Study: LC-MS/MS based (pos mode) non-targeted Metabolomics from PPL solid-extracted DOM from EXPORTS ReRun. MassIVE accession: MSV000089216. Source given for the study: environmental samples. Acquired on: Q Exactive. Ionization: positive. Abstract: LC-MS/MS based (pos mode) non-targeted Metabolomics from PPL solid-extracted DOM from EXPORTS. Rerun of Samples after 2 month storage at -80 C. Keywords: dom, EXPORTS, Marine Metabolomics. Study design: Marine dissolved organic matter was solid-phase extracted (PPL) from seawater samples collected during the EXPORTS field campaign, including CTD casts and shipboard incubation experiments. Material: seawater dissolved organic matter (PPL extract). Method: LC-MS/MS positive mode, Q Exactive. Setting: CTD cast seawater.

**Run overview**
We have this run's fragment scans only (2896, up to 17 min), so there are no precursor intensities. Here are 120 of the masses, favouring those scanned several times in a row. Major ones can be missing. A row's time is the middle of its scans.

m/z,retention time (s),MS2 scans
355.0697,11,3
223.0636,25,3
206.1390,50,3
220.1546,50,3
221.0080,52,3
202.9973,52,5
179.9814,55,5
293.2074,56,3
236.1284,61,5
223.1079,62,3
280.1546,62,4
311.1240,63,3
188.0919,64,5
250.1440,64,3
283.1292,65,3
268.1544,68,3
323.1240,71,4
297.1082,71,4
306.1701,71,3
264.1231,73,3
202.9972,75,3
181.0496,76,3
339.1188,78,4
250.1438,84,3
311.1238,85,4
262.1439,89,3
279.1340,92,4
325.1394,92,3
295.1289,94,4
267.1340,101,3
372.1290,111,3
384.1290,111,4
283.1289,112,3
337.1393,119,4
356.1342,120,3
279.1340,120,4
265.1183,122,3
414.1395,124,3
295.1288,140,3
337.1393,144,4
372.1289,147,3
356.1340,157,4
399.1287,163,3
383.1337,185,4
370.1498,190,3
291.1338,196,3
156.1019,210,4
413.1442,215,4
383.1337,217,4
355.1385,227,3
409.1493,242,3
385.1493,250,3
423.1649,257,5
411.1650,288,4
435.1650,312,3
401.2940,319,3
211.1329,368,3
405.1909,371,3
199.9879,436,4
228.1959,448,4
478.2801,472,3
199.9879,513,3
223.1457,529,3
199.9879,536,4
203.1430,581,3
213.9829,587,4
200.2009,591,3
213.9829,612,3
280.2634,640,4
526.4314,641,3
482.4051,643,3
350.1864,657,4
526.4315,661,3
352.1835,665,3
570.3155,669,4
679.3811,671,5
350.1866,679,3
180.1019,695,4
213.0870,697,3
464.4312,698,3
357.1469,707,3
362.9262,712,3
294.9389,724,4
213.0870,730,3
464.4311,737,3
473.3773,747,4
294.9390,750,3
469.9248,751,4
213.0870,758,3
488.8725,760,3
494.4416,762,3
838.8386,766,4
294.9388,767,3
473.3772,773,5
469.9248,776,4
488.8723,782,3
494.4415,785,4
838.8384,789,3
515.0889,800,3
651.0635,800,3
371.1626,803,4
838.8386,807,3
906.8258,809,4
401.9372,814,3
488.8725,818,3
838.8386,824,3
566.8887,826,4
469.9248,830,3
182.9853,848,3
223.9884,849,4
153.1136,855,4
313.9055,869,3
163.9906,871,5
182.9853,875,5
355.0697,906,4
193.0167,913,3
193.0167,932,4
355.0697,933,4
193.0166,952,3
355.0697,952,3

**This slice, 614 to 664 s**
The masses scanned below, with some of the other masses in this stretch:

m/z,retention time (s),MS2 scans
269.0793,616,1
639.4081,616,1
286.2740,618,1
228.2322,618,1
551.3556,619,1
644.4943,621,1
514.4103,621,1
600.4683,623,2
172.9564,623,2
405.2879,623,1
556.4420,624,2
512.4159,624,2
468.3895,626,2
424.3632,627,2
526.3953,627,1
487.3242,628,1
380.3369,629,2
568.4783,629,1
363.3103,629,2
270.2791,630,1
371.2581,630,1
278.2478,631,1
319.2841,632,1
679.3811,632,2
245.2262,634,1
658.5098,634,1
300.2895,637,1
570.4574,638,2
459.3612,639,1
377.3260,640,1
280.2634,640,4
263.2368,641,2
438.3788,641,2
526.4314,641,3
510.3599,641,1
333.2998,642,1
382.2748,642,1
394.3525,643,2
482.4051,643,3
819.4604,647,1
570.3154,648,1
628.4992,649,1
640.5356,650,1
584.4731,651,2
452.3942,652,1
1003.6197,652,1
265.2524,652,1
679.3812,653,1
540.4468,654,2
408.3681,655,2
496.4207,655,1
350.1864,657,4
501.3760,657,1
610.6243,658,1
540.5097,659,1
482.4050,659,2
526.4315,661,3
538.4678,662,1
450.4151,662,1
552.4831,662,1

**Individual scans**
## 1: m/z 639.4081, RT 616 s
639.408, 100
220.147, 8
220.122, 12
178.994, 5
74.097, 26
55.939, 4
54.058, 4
Ion formula C33H60NaO10+; adduct and structure open. Another ion of the same compound would help confirm this.

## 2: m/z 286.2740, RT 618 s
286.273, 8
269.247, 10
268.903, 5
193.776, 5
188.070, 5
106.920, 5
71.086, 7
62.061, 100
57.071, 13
Level 3: NAE 15:0 | C17H35NO2 | [M+H]+. Branching and the place of the chain on the backbone are not determined.
Peak formulas, by exact mass: 57.071 = C4H9+ | 62.061 = C2H8NO+ | 71.086 = C5H11+ | 286.273 = precursor

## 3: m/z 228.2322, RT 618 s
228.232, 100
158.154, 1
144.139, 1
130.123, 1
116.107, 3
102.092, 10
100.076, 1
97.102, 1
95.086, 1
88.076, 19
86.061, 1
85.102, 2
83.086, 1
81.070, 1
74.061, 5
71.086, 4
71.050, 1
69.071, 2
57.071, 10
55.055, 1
Tetradecanamide, CCCCCCCCCCCCCC(N)=O or a close isomer (C14H29NO, [M+H]+).
Peak formulas, by exact mass: 55.055 = C4H7+ | 57.071 = C4H9+ | 69.071 = C5H9+ | 71.050 = C4H7O+ | 71.086 = C5H11+ | 74.061 = C3H8NO+ | 83.086 = C6H11+ | 85.102 = C6H13+ | 88.076 = C4H10NO+ | 100.076 = C5H10NO+ | 102.092 = C5H12NO+ | 116.107 = C6H14NO+ | 130.123 = C7H16NO+ (loss of C7H14) | 228.232 = precursor

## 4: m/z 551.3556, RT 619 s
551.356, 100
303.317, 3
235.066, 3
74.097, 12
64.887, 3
Best ion formula, uncertain: C29H52NaO8+. Another ion of the same compound would help confirm this.

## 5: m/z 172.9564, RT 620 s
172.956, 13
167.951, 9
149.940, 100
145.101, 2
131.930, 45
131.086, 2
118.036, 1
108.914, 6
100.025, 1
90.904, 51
Likely inorganic or metal-containing ion.

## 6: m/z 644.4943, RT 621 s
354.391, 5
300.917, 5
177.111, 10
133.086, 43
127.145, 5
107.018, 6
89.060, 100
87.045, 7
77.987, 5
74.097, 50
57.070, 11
Ion formula C32H70NO11+; adduct and structure open. Class: Organooxygen compounds.
Peak formulas, by exact mass: 57.070 = C4H9+ | 87.045 = C4H7O2+ | 89.060 = C4H9O2+ | 133.086 = C6H13O3+

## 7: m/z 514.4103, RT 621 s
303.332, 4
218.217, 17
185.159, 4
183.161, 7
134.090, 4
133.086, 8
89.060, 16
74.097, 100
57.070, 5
Tentative formulas, best first: C29H56NO6+ 0.72. Under C29H56NO6+: fragment formulas: 74.097 C4H12N+, 57.070 C4H9+.

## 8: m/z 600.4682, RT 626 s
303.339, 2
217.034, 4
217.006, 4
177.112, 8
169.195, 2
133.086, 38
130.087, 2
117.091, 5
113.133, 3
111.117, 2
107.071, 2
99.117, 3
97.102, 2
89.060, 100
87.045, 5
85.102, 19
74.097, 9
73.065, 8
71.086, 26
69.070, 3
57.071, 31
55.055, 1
Ion formula C30H66NO10+; adduct and structure open. Class: Organooxygen compounds.
Peak formulas, by exact mass: 57.071 = C4H9+ | 71.086 = C5H11+ | 73.065 = C4H9O+ | 85.102 = C6H13+ | 87.045 = C4H7O2+ | 89.060 = C4H9O2+ | 117.091 = C6H13O2+ | 133.086 = C6H13O3+ | 177.112 = C8H17O4+

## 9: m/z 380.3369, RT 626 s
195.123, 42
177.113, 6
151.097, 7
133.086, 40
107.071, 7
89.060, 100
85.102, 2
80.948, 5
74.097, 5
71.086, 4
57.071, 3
[M+NH4]+ of C20H42O5; a weak lead is 3,6,9,12-Tetraoxatetracosan-1-ol, CCCCCCCCCCCCOCCOCCOCCOCCO or something close to it. Class: Organooxygen compounds.
Peak formulas, by exact mass: 107.071 = C4H11O3+ | 151.097 = C6H15O4+ | 195.123 = C8H19O5+

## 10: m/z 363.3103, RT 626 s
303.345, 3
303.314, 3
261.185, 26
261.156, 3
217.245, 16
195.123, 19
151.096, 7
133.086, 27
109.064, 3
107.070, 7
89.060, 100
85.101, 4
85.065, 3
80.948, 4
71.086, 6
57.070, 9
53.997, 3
Appears at about the same time as scan 9, and together they fit one molecule, C20H42O5, as [M+NH4]+ there and [M+H]+ here. So this ion is probably C20H43O5+.
Peak formulas, by exact mass: 57.070 = C4H9+ | 71.086 = C5H11+ | 85.101 = C6H13+ | 107.070 = C4H11O3+ | 151.096 = C6H15O4+ | 195.123 = C8H19O5+

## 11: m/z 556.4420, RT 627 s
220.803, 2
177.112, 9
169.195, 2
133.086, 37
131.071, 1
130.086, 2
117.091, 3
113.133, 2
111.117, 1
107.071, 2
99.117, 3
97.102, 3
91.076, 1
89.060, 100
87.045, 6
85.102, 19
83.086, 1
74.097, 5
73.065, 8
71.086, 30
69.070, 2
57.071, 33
Likely Octaethylene glycol monododecyl ether, CCCCCCCCCCCCOCCOCCOCCOCCOCCOCCOCCOCCO or a close isomer (C28H58O9, [M+NH4]+).
Peak formulas, by exact mass: 57.071 = C4H9+ | 71.086 = C5H11+ | 73.065 = C4H9O+ | 85.102 = C6H13+ | 87.045 = C4H7O2+ | 89.060 = C4H9O2+ | 133.086 = C6H13O3+ | 177.112 = C8H17O4+

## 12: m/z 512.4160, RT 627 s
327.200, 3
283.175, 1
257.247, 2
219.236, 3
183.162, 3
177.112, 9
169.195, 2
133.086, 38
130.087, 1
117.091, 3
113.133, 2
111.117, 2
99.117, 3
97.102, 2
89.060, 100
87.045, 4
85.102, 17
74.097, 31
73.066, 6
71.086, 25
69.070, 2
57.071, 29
Ion formula C26H58NO8+; adduct and structure open. Class: Organooxygen compounds.
Peak formulas, by exact mass: 57.071 = C4H9+ | 71.086 = C5H11+ | 73.066 = C4H9O+ | 85.102 = C6H13+ | 87.045 = C4H7O2+ | 89.060 = C4H9O2+ | 133.086 = C6H13O3+ | 177.112 = C8H17O4+

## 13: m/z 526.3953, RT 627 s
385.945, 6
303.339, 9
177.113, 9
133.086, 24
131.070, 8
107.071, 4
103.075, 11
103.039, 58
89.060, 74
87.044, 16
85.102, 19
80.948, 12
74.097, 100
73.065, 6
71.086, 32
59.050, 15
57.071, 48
Ion formula C26H56NO9+; adduct and structure open. Class: Carboxylic acids and derivatives.
Peak formulas, by exact mass: 57.071 = C4H9+ | 59.050 = C3H7O+ | 71.086 = C5H11+ | 73.065 = C4H9O+ | 85.102 = C6H13+ | 87.044 = C4H7O2+ | 89.060 = C4H9O2+ | 103.039 = C4H7O3+ | 103.075 = C5H11O2+ | 107.071 = C4H11O3+ | 131.070 = C6H11O3+ | 133.086 = C6H13O3+ | 177.113 = C8H17O4+

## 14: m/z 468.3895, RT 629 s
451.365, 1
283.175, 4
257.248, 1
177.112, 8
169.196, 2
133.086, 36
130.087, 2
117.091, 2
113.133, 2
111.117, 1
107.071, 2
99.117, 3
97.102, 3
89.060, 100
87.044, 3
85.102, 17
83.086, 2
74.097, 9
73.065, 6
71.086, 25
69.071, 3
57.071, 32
[M+NH4]+ of C24H50O7; a weak lead is Hexaethylene glycol monododecyl ether, CCCCCCCCCCCCOCCOCCOCCOCCOCCOCCO or something close to it. Class: Organooxygen compounds.
Peak formulas, by exact mass: 57.071 = C4H9+ | 71.086 = C5H11+ | 73.065 = C4H9O+ | 85.102 = C6H13+

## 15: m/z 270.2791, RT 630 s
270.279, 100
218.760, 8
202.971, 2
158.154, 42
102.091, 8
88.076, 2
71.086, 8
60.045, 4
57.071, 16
Ion C17H36NO+, likely [M+H]+ of C17H35NO; structure open.
Peak formulas, by exact mass: 57.071 = C4H9+ | 60.045 = C2H6NO+ | 71.086 = C5H11+ | 88.076 = C4H10NO+ | 102.091 = C5H12NO+ | 158.154 = C9H20NO+ | 270.279 = precursor
Ranked candidates for C17H35NO [M+H]+: N,N-bis(2-ethylhexyl)formamide, CCCCC(CC)CN(C=O)CC(CC)CCCC, p=28% | N,N-dioctylformamide, CCCCCCCCN(C=O)CCCCCCCC, p=6% | N-octylnonanamide, CCCCCCCCNC(=O)CCCCCCCC, p=4% | something else, p=62%

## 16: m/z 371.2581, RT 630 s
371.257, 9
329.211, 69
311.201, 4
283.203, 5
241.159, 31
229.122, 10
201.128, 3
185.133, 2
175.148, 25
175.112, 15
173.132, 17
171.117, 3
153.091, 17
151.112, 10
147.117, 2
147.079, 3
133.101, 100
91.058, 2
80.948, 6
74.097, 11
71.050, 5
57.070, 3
Ion formula C24H35O3+; adduct and structure open.
Peak formulas, by exact mass: 71.050 = C4H7O+ | 133.101 = C10H13+ | 151.112 = C10H15O+ | 153.091 = C9H13O2+ | 173.132 = C13H17+ | 175.112 = C12H15O+ | 175.148 = C13H19+ | 241.159 = C17H21O+ | 371.257 = precursor

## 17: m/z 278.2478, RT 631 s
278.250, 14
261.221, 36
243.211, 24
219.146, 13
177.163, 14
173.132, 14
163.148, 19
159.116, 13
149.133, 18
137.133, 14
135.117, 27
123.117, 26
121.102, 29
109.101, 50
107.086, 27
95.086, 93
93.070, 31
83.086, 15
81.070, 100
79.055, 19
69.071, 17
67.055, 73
Ion formula C18H32NO+; adduct and structure open. Class: Fatty Acyls.
Peak formulas, by exact mass: 67.055 = C5H7+ | 69.071 = C5H9+ | 79.055 = C6H7+ | 81.070 = C6H9+ | 83.086 = C6H11+ | 93.070 = C7H9+ | 95.086 = C7H11+ | 107.086 = C8H11+ | 109.101 = C8H13+ | 121.102 = C9H13+ | 123.117 = C9H15+ | 135.117 = C10H15+ | 137.133 = C10H17+ | 149.133 = C11H17+ | 163.148 = C12H19+ | 243.211 = C18H27+ (loss of H2O + NH3) | 261.221 = C18H29O+ (loss of NH3) | 278.250 = precursor

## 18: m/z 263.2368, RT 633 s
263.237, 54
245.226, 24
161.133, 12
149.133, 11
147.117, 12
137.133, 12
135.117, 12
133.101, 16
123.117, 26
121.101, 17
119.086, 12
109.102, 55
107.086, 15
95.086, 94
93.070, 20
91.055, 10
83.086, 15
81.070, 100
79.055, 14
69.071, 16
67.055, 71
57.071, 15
Ion formula C18H31O+; adduct and structure open. Class: Fatty Acyls.
Peak formulas, by exact mass: 57.071 = C4H9+ | 67.055 = C5H7+ | 69.071 = C5H9+ | 79.055 = C6H7+ | 81.070 = C6H9+ | 83.086 = C6H11+ | 91.055 = C7H7+ | 93.070 = C7H9+ | 95.086 = C7H11+ | 107.086 = C8H11+ | 109.102 = C8H13+ | 119.086 = C9H11+ | 121.101 = C9H13+ | 123.117 = C9H15+ | 133.101 = C10H13+ | 135.117 = C10H15+ | 137.133 = C10H17+ | 147.117 = C11H15+ | 149.133 = C11H17+ | 161.133 = C12H17+ | 245.226 = C18H29+ (loss of H2O) | 263.237 = precursor

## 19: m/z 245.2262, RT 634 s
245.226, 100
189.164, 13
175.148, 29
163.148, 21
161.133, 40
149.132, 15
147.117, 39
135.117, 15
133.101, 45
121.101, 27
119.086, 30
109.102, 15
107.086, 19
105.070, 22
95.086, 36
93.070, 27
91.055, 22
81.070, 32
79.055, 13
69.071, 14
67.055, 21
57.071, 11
Ion formula C18H29+; adduct and structure open.
Peak formulas, by exact mass: 57.071 = C4H9+ | 67.055 = C5H7+ | 69.071 = C5H9+ | 79.055 = C6H7+ | 81.070 = C6H9+ | 91.055 = C7H7+ | 93.070 = C7H9+ | 95.086 = C7H11+ | 105.070 = C8H9+ | 107.086 = C8H11+ | 109.102 = C8H13+ | 119.086 = C9H11+ | 121.101 = C9H13+ | 133.101 = C10H13+ | 135.117 = C10H15+ | 147.117 = C11H15+ (loss of C7H14) | 149.132 = C11H17+ (loss of C7H12) | 161.133 = C12H17+ (loss of C6H12) | 163.148 = C12H19+ (loss of C6H10) | 175.148 = C13H19+ (loss of C5H10) | 189.164 = C14H21+ (loss of C4H8) | 245.226 = precursor

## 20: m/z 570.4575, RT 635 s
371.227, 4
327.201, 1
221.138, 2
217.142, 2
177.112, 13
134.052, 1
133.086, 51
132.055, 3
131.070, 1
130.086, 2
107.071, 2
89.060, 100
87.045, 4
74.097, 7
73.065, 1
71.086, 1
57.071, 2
Ion C29H64NO9+, likely [M+NH4]+ of C29H60O9; structure open. Class: Organooxygen compounds.
Peak formulas, by exact mass: 87.045 = C4H7O2+ | 89.060 = C4H9O2+ | 133.086 = C6H13O3+ | 177.112 = C8H17O4+
Ranked candidates for C29H60O9 [M+NH4]+: CCCCCCCCCCCC(C)OCCOCCOCCOCCOCCOCCOCCOCCO, p=26% | CCCCCCCCCCCCCOCCOCCOCCOCCOCCOCCOCCOCCO, p=14% | CCCCCCCCCCC(CC)OCCOCCOCCOCCOCCOCCOCCOCCO (in silico), p=4% | CCCCCCC(CCCCCC)OCCOCCOCCOCCOCCOCCOCCOCCO (in silico), p=3% | something else, p=53%

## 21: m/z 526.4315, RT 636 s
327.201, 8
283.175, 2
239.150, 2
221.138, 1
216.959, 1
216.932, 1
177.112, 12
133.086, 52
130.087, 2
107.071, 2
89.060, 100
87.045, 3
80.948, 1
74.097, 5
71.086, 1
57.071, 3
Ion C27H60NO8+, likely [M+NH4]+ of C27H56O8; structure open. Class: Organooxygen compounds.
Ranked candidates for C27H56O8 [M+NH4]+: CCCCCCCCCCCCCOCCOCCOCCOCCOCCOCCOCCO, p=19% | CCCCCCCCCCCC(C)OCCOCCOCCOCCOCCOCCOCCO (in silico), p=10% | something else, p=71%

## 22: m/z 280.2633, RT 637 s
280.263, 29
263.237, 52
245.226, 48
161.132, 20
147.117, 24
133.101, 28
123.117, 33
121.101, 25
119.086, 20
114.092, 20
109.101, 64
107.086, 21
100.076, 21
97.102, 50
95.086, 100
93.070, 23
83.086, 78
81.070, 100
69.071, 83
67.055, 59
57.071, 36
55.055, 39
A weak lead: FA 18:2 amide, C18H33NO, [M+H]+.
Peak formulas, by exact mass: 55.055 = C4H7+ | 57.071 = C4H9+ | 67.055 = C5H7+ | 69.071 = C5H9+ | 81.070 = C6H9+ | 83.086 = C6H11+ | 93.070 = C7H9+ | 95.086 = C7H11+ | 97.102 = C7H13+ | 100.076 = C5H10NO+ | 107.086 = C8H11+ | 109.101 = C8H13+ | 114.092 = C6H12NO+ | 119.086 = C9H11+ | 121.101 = C9H13+ | 123.117 = C9H15+ | 133.101 = C10H13+ | 147.117 = C11H15+ | 245.226 = C18H29+ (loss of H2O + NH3) | 263.237 = C18H31O+ (loss of NH3) | 280.263 = precursor

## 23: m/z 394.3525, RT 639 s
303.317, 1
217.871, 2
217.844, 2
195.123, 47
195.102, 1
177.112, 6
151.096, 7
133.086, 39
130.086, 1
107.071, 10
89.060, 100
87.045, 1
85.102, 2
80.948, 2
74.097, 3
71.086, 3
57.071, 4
Ion C21H48NO5+, likely [M+NH4]+ of C21H44O5; structure open. Class: Organooxygen compounds.
Peak formulas, by exact mass: 57.071 = C4H9+ | 107.071 = C4H11O3+ | 151.096 = C6H15O4+ | 195.123 = C8H19O5+
Ranked candidates for C21H44O5 [M+NH4]+: 2-[2-[2-(2-tridecoxyethoxy)ethoxy]ethoxy]ethanol, CCCCCCCCCCCCCOCCOCCOCCOCCO, p=13% | 2-[2-[2-(2-tridecan-7-yloxyethoxy)ethoxy]ethoxy]ethanol, CCCCCCC(CCCCCC)OCCOCCOCCOCCO, p=6% | CCCCCCCCCCCC(C)OCCOCCOCCOCCO (in silico), p=4% | something else, p=77%

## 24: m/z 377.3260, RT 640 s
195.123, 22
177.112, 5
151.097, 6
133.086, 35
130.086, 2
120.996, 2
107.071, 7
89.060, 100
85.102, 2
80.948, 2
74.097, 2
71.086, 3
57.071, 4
Elutes with scan 23, and together they fit one molecule, C21H44O5, as [M+NH4]+ there and [M+H]+ here. [M+H]+ of C21H44O5; a weak lead is 2-[2-[2-(2-tridecoxyethoxy)ethoxy]ethoxy]ethanol, CCCCCCCCCCCCCOCCOCCOCCOCCO or something close to it. Class: Organooxygen compounds.
Peak formulas, by exact mass: 57.071 = C4H9+ | 107.071 = C4H11O3+ | 151.097 = C6H15O4+ | 195.123 = C8H19O5+

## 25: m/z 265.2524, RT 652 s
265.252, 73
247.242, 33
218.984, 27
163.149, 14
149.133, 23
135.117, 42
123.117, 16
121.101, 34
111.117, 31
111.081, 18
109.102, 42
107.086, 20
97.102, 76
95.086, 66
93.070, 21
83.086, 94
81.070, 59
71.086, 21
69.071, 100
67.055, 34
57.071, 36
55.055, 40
Ion C18H33O+, likely [M+H-H2O]+ of C18H34O2; structure open.
Peak formulas, by exact mass: 55.055 = C4H7+ | 57.071 = C4H9+ | 67.055 = C5H7+ | 69.071 = C5H9+ | 71.086 = C5H11+ | 81.070 = C6H9+ | 83.086 = C6H11+ | 93.070 = C7H9+ | 95.086 = C7H11+ | 97.102 = C7H13+ | 107.086 = C8H11+ | 109.102 = C8H13+ | 111.081 = C7H11O+ | 111.117 = C8H15+ | 121.101 = C9H13+ | 123.117 = C9H15+ | 135.117 = C10H15+ | 149.133 = C11H17+ | 163.149 = C12H19+ | 247.242 = C18H31+ (loss of H2O) | 265.252 = precursor

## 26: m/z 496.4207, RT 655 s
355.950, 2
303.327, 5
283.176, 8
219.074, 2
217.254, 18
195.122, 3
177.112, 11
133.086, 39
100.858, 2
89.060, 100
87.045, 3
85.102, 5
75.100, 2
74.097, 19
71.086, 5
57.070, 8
Ion C26H58NO7+, likely [M+NH4]+ of C26H54O7; structure open. Class: Organooxygen compounds.
Peak formulas, by exact mass: 57.070 = C4H9+ | 71.086 = C5H11+ | 85.102 = C6H13+ | 283.176 = C12H27O7+

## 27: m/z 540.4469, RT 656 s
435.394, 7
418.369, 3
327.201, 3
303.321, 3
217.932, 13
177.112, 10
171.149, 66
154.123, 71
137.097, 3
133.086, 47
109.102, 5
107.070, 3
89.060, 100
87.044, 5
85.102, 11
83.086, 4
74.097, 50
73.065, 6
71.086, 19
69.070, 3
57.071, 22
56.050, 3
Ion formula C28H62NO8+; adduct and structure open. Class: Organooxygen compounds.
Peak formulas, by exact mass: 57.071 = C4H9+ | 71.086 = C5H11+ | 73.065 = C4H9O+ | 85.102 = C6H13+ | 87.044 = C4H7O2+ | 109.102 = C8H13+ | 154.123 = C9H16NO+

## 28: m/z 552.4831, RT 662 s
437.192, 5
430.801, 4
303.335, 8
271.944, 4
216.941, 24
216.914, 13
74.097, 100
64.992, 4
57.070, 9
Fragments with one fitting formula: 74.097 C4H12N+, 57.070 C4H9+.

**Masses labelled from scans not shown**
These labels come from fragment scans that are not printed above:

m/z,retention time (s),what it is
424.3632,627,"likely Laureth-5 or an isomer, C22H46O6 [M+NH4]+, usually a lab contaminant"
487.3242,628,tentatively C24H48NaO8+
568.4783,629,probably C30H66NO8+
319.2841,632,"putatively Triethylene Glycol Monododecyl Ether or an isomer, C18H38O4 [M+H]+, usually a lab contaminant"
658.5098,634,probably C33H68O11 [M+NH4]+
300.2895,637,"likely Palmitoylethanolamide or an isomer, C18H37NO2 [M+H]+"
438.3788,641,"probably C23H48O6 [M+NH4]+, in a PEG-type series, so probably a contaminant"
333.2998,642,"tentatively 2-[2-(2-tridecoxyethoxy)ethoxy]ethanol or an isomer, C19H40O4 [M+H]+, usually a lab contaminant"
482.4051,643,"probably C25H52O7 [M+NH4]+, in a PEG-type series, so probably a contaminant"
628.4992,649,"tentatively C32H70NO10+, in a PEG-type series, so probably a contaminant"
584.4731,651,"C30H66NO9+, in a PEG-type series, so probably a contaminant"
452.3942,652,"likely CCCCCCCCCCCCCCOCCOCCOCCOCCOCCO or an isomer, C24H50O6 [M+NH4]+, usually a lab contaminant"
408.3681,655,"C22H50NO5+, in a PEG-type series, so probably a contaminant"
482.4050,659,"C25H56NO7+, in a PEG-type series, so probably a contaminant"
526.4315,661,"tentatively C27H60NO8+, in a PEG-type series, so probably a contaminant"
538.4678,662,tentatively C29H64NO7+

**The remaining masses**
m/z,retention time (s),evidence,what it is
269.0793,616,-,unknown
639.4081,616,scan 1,probably C33H60NaO10+
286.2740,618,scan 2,"NAE 15:0, C17H35NO2 [M+H]+"
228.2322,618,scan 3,"Tetradecanamide or an isomer, C14H29NO [M+H]+, usually a lab contaminant"
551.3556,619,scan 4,tentatively C29H52NaO8+
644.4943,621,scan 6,"C32H70NO11+, in a PEG-type series, so probably a contaminant"
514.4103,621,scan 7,unknown
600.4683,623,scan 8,"C30H66NO10+, in a PEG-type series, so probably a contaminant"
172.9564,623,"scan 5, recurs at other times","probably an inorganic or metal-containing ion (perhaps background, or a peak's tail)"
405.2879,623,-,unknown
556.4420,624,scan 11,"likely Octaethylene glycol monododecyl ether or an isomer, C28H58O9 [M+NH4]+, usually a lab contaminant"
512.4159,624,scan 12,"C26H58NO8+, in a PEG-type series, so probably a contaminant"
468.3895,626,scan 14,"tentatively Hexaethylene glycol monododecyl ether or an isomer, C24H50O7 [M+NH4]+, usually a lab contaminant"
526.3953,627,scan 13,C26H56NO9+
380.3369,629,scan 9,"tentatively 3,6,9,12-Tetraoxatetracosan-1-ol or an isomer, C20H42O5 [M+NH4]+, usually a lab contaminant"
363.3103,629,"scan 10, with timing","probably [M+H]+ of the molecule that gives 380.3369 (tentatively 3,6,9,12-Tetraoxatetracosan-1-ol or an isomer), usually a lab contaminant"
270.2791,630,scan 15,probably C17H35NO [M+H]+
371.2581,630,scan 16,C24H35O3+
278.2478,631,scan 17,C18H32NO+
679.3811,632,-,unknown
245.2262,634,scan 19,C18H29+
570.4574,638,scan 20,"probably C29H60O9 [M+NH4]+, in a PEG-type series, so probably a contaminant"
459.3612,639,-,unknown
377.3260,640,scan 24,"tentatively 2-[2-[2-(2-tridecoxyethoxy)ethoxy]ethoxy]ethanol or an isomer, C21H44O5 [M+H]+, usually a lab contaminant"
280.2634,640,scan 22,"tentatively FA 18:2 amide, C18H33NO [M+H]+"
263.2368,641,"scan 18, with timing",probably [M+H-NH3]+ of the molecule that gives 280.2634 (tentatively FA 18:2 amide)
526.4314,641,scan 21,"probably C27H56O8 [M+NH4]+, in a PEG-type series, so probably a contaminant"
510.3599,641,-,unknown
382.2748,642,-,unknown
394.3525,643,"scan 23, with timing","probably [M+NH4]+ of the molecule that gives 377.3260 (C21H44O5), usually a lab contaminant"
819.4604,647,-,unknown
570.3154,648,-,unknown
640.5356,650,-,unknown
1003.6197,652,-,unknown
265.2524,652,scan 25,probably C18H34O2 [M+H-H2O]+
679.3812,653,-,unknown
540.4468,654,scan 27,"C28H62NO8+, in a PEG-type series, so probably a contaminant"
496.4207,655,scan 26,"probably C26H54O7 [M+NH4]+, in a PEG-type series, so probably a contaminant"
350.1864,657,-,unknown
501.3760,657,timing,"probably [M+Na]+ of the molecule that gives 496.4207 (C26H54O7), in a PEG-type series, so probably a contaminant"
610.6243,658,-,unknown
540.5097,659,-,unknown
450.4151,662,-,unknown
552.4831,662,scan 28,unknown

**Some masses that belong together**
- At 629 s, 2 masses probably come from one molecule, tentatively 3,6,9,12-Tetraoxatetracosan-1-ol or an isomer (C20H42O5), usually a lab contaminant: 380.3369 [M+NH4]+ and 363.3103 [M+H]+.
- At 640 s, 2 masses probably come from one molecule, tentatively 2-[2-[2-(2-tridecoxyethoxy)ethoxy]ethoxy]ethanol or an isomer (C21H44O5), usually a lab contaminant: 377.3260 [M+H]+ and 394.3525 [M+NH4]+.
- At 640 s, 2 masses probably come from one molecule, tentatively FA 18:2 amide (C18H33NO): 280.2634 [M+H]+ and 263.2368 [M+H-NH3]+.
- At 655 s, 2 masses probably come from one molecule, C26H54O7, in a PEG-type series, so probably a contaminant: 496.4207 [M+NH4]+ and 501.3760 [M+Na]+.